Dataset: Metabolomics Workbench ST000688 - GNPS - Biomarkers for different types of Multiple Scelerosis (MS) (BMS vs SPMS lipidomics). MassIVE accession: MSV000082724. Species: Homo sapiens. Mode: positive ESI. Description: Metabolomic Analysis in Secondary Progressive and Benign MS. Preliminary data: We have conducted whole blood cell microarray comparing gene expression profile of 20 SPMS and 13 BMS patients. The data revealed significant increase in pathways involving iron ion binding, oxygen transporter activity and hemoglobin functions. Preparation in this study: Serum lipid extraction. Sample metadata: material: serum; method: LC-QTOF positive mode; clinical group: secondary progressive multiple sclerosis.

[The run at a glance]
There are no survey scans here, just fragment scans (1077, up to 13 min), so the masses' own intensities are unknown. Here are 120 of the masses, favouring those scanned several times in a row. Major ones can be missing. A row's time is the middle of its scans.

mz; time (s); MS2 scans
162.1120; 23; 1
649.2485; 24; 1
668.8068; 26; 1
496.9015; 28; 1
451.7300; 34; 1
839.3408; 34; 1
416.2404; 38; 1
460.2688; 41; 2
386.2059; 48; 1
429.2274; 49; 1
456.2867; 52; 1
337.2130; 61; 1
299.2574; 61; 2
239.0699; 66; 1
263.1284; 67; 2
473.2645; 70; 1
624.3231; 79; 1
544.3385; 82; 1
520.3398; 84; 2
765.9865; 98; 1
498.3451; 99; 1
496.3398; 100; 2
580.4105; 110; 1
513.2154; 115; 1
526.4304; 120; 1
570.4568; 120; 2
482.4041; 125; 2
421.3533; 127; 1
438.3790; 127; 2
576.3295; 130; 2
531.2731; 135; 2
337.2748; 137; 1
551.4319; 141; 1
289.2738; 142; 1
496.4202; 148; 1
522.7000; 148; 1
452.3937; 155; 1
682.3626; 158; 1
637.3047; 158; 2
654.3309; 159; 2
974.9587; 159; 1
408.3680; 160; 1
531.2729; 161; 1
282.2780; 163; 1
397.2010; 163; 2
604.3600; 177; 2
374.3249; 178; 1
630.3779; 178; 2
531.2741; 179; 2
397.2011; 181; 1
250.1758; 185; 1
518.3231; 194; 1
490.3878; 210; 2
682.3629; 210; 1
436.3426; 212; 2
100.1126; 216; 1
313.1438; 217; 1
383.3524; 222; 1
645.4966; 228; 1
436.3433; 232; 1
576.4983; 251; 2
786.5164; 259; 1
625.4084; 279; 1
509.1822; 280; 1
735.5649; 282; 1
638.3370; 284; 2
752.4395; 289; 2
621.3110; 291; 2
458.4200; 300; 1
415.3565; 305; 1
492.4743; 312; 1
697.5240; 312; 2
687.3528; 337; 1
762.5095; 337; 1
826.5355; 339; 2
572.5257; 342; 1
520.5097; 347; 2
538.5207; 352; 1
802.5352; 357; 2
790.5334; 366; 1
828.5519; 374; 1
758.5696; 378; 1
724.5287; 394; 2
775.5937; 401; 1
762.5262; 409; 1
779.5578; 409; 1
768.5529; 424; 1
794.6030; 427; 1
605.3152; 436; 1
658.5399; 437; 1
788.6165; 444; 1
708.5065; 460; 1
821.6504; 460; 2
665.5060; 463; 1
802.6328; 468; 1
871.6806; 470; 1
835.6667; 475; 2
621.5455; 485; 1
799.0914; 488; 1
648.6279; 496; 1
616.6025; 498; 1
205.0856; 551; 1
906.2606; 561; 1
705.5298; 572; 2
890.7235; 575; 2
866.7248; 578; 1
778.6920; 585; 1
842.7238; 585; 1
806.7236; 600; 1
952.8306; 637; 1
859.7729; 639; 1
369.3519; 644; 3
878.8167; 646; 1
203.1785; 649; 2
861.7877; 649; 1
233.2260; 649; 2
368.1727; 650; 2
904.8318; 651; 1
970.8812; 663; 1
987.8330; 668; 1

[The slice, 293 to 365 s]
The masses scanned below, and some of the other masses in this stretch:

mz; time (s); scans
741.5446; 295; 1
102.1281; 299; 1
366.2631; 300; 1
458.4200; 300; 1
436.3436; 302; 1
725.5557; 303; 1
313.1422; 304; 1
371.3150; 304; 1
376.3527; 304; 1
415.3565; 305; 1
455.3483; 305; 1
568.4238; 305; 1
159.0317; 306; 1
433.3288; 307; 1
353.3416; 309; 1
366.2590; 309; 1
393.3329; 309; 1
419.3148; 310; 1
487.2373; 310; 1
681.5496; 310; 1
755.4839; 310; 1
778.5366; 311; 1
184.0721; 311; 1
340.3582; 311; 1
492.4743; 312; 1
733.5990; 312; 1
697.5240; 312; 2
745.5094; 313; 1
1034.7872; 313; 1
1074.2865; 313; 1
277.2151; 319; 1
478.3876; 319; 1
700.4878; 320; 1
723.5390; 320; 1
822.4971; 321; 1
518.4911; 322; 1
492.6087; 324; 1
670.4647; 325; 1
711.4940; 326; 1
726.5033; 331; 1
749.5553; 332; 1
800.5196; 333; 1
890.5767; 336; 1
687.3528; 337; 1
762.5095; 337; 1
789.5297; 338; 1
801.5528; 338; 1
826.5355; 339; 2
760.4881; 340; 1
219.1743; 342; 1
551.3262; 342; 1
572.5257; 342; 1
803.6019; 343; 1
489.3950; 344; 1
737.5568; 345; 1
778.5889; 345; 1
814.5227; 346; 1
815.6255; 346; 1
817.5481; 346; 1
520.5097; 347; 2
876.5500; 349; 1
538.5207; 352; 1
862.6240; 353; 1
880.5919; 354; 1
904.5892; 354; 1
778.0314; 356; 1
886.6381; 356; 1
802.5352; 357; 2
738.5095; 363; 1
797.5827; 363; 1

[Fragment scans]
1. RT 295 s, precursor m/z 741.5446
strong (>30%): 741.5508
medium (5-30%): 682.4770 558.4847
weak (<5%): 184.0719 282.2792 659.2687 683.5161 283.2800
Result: Best ion formula, uncertain: C39H77N2NaO7P+. The selected precursor is its M+2 isotope peak.

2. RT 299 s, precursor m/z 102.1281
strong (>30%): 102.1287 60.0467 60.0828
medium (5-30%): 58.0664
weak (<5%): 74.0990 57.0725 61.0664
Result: Best ion formula, uncertain: C6H16N+.

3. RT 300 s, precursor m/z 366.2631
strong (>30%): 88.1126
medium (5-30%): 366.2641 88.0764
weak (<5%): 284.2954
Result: Best ion formula, uncertain: C21H36NO4+.

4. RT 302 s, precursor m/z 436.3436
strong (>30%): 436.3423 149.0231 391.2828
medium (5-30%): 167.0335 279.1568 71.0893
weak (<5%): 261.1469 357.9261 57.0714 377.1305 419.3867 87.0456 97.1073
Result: Best ion formula, uncertain: C26H46NO4+. Class: Benzene and substituted derivatives. A better scan would help confirm this.

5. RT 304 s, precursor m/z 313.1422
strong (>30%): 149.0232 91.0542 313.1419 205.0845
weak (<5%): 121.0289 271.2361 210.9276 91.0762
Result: [M+H]+ of C19H20O4; probably Benzyl butyl phthalate, CCCCOC(=O)c1ccccc1C(=O)OCc1ccccc1 or a near isomer. Class: Benzene and substituted derivatives.
Possible structures for C19H20O4 [M+H]+ (probability): Benzyl butyl phthalate, CCCCOC(=O)c1ccccc1C(=O)OCc1ccccc1: 0.45 | other: 0.55

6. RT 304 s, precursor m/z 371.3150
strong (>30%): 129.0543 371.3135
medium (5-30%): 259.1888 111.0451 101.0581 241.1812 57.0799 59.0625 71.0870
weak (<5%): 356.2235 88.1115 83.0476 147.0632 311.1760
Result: Ion formula C22H43O4+; adduct and structure open. A better scan would help confirm this.

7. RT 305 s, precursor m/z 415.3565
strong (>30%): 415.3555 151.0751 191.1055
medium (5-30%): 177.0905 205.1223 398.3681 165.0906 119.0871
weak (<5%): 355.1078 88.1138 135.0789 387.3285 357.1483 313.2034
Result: Ion formula C28H47O2+; adduct and structure open.
Possible structures for C28H46O2 [M+H]+ (probability): CC(C)=CCCC(C)CCCC(C)CCCC1(C)CCc2cc(O)c(C)c(C)c2O1: 0.15 | CC(C)=CCCC(C)CCCC(C)CCCC1(C)CCc2c(C)c(O)cc(C)c2O1: 0.07 | other: 0.78

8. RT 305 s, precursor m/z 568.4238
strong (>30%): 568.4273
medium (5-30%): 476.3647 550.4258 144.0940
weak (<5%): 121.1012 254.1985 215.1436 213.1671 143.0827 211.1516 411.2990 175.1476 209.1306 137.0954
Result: Fragments with one fitting formula: 121.1012 C9H13+.

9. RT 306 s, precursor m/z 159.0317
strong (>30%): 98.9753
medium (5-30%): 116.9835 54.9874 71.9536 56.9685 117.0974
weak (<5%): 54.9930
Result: Reads as inorganic or metal-containing ion.

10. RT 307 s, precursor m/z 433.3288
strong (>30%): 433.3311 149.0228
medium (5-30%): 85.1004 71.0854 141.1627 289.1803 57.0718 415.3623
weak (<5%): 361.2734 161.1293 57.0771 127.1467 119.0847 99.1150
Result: Likely formula C27H44O4 ([M+H]+, ion C27H45O4+). Class: Benzene and substituted derivatives.

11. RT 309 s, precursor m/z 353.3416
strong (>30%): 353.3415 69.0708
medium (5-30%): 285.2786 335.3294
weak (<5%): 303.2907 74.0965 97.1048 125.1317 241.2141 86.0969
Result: Likely formula C23H44O2 ([M+H]+, ion C23H45O2+). Class: Fatty Acyls.
Possible structures for C23H44O2 [M+H]+ (probability): 3-methylbut-3-enyl octadecanoate, C=C(C)CCOC(=O)CCCCCCCCCCCCCCCCC: 0.21 | other: 0.79

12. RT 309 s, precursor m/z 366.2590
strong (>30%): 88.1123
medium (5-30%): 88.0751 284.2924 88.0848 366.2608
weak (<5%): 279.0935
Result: Formula candidates: C16H36N3O6+ 0.23. Fragments with one fitting formula: 88.1123 C5H14N+, 88.0751 C4H10NO+.

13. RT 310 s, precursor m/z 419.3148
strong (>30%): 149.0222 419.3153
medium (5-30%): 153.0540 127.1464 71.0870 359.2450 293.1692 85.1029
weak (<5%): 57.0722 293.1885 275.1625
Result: Best ion formula, uncertain: C26H43O4+. Another ion of the same compound would help confirm this.

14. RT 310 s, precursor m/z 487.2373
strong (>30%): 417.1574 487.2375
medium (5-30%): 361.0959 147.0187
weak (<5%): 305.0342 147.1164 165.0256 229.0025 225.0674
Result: Likely formula C24H40O6P2 ([M+H]+, ion C24H41O6P2+).
Possible structures for C24H40O6P2 [M+H]+ (probability): CC(C)(C)COP1OCC2(CO1)COP(Oc1ccc(C(C)(C)C)cc1C(C)(C)C)OC2 (in silico): 0.20 | other: 0.80

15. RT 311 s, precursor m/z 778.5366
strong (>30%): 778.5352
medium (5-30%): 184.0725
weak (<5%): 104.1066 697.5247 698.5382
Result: Likely the lipid PC 36:6 (C44H76NO8P, [M+H]+).

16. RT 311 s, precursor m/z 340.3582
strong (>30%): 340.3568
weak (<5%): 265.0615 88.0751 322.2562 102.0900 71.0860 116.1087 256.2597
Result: Best ion formula, uncertain: C22H46NO+.

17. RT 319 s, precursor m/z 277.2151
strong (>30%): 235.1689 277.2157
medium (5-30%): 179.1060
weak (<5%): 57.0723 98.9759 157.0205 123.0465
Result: Likely formula C18H28O2 ([M+H]+, ion C18H29O2+).

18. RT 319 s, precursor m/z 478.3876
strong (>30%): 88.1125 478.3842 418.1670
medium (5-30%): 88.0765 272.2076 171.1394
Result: Fragments with one fitting formula: 88.1125 C5H14N+, 88.0765 C4H10NO+.

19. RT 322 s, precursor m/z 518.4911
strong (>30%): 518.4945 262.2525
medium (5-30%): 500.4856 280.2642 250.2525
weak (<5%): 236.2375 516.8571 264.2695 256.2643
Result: Likely formula C34H65NO3 ([M+H-H2O]+, ion C34H64NO2+).

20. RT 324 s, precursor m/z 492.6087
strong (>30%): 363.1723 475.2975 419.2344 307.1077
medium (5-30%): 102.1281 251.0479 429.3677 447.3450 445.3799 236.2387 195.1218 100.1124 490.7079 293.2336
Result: Fragments with one fitting formula: 102.1281 C6H16N+, 100.1124 C6H14N+.

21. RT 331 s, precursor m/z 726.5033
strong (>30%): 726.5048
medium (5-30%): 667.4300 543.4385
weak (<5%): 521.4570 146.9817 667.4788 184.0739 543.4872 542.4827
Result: Lipid PC 30:1 (C38H74NO8P, [M+Na]+); chains and positions are not fixed.

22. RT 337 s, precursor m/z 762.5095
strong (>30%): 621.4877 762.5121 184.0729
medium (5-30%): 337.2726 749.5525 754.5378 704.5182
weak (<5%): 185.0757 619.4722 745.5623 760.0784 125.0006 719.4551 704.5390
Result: Ion formula C43H73NO8P+; adduct and structure open. Class: Glycerophospholipids.

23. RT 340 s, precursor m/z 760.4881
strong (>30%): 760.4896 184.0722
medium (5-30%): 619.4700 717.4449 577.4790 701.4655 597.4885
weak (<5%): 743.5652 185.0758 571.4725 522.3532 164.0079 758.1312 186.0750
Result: Ion formula C41H72NNaO8P+; adduct and structure open.

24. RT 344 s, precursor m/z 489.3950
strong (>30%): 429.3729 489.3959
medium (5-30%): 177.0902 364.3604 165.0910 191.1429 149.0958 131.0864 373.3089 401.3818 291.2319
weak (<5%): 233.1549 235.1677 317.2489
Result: Ion formula C31H53O4+; adduct and structure open.

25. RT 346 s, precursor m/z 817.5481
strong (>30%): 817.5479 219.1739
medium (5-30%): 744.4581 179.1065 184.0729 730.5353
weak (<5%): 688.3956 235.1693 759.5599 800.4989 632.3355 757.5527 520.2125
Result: Ion formula C48H73N4O7+; adduct and structure open. Class: Benzene and substituted derivatives.
Possible structures for C48H69N3O7 [M+NH4]+ (probability): CC(C)(C)c1cc(Cn2c(=O)n(Cc3cc(C(C)(C)C)c(O)c(C(C)(C)C)c3)c(=O)n(Cc3cc(C(C)(C)C)c(O)c(C(C)(C)CO)c3)c2=O)cc(C(C)(C)C)c1O (in silico): 0.08 | CC(C)(C)c1cc(Cn2c(=O)n(Cc3cc(C(C)(C)C)c(O)c(C(C)(C)C)c3)c(=O)n(Cc3cc(C(C)(C)C)c(O)c(C(C)(C)C)c3O)c2=O)cc(C(C)(C)C)c1O (in silico): 0.06 | other: 0.86

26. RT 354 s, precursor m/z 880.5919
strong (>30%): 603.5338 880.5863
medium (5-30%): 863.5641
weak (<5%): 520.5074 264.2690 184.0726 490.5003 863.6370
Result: [M+NH4]+ of PI 36:2, C45H83O13P (rule-based lipid annotation).

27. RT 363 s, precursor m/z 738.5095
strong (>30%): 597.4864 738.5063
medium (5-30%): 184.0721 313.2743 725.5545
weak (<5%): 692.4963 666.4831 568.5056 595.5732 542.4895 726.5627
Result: Ion formula C41H73NO8P+; adduct and structure open. Class: Glycerophospholipids.

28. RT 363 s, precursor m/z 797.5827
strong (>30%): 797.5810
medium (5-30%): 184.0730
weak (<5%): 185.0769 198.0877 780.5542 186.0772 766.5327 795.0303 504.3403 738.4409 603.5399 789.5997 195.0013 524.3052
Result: Likely formula C44H78NO8P ([M+NH4]+, ion C44H82N2O8P+). Class: Glycerophospholipids.

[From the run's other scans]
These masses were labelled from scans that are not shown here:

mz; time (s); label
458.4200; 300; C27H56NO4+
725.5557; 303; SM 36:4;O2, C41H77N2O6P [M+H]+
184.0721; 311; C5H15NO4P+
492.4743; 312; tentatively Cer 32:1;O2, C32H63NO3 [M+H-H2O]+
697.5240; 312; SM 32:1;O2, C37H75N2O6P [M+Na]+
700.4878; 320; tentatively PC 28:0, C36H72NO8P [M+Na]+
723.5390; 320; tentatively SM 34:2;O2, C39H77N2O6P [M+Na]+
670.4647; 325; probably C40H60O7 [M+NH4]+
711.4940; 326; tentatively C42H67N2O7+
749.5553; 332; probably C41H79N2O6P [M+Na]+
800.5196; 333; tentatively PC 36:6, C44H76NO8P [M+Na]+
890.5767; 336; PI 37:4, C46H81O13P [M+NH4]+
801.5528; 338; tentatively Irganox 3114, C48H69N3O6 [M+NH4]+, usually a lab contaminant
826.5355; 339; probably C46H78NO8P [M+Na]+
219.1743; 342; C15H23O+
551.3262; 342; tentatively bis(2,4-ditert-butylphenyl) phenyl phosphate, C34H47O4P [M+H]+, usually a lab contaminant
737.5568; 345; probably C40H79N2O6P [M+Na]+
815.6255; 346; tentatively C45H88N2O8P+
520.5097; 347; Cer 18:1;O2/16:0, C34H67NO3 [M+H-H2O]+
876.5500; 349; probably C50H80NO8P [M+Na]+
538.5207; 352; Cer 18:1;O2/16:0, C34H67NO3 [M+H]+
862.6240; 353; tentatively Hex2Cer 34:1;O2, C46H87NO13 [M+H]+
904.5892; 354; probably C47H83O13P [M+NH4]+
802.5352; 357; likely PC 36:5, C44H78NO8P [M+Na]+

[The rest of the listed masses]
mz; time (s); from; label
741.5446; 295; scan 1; perhaps an isotope peak of C39H77N2NaO7P+
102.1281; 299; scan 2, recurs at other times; tentatively C6H16N+ (perhaps background, or a peak's tail)
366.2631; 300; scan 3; tentatively C21H36NO4+
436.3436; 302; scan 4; tentatively C26H46NO4+
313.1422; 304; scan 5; likely Benzyl butyl phthalate or an isomer, C19H20O4 [M+H]+, usually a lab contaminant
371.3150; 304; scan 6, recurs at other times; probably C22H43O4+ (perhaps background, or a peak's tail)
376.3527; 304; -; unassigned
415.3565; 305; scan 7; C28H47O2+
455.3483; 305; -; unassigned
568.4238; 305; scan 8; unassigned
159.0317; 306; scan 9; probably an inorganic or metal-containing ion
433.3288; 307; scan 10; probably C27H44O4 [M+H]+
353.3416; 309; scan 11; probably C23H44O2 [M+H]+
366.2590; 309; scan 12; unassigned
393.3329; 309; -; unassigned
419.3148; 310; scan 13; tentatively C26H43O4+
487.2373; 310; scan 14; probably C24H40O6P2 [M+H]+
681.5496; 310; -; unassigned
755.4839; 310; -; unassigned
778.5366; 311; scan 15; likely PC 36:6, C44H76NO8P [M+H]+
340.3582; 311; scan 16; tentatively C22H46NO+
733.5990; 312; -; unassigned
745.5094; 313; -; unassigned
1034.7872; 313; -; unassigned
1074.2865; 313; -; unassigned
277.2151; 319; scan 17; probably C18H28O2 [M+H]+
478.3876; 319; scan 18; unassigned
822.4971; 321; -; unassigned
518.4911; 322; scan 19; probably C34H65NO3 [M+H-H2O]+
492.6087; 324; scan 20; unassigned
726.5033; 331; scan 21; PC 30:1, C38H74NO8P [M+Na]+
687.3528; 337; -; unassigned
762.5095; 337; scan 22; C43H73NO8P+
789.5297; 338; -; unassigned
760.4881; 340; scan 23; C41H72NNaO8P+
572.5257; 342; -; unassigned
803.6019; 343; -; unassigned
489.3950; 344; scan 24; C31H53O4+
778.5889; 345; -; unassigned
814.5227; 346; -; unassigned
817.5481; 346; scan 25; C48H73N4O7+
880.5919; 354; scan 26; PI 36:2, C45H83O13P [M+NH4]+
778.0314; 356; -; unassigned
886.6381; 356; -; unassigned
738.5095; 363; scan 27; C41H73NO8P+
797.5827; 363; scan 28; probably C44H78NO8P [M+NH4]+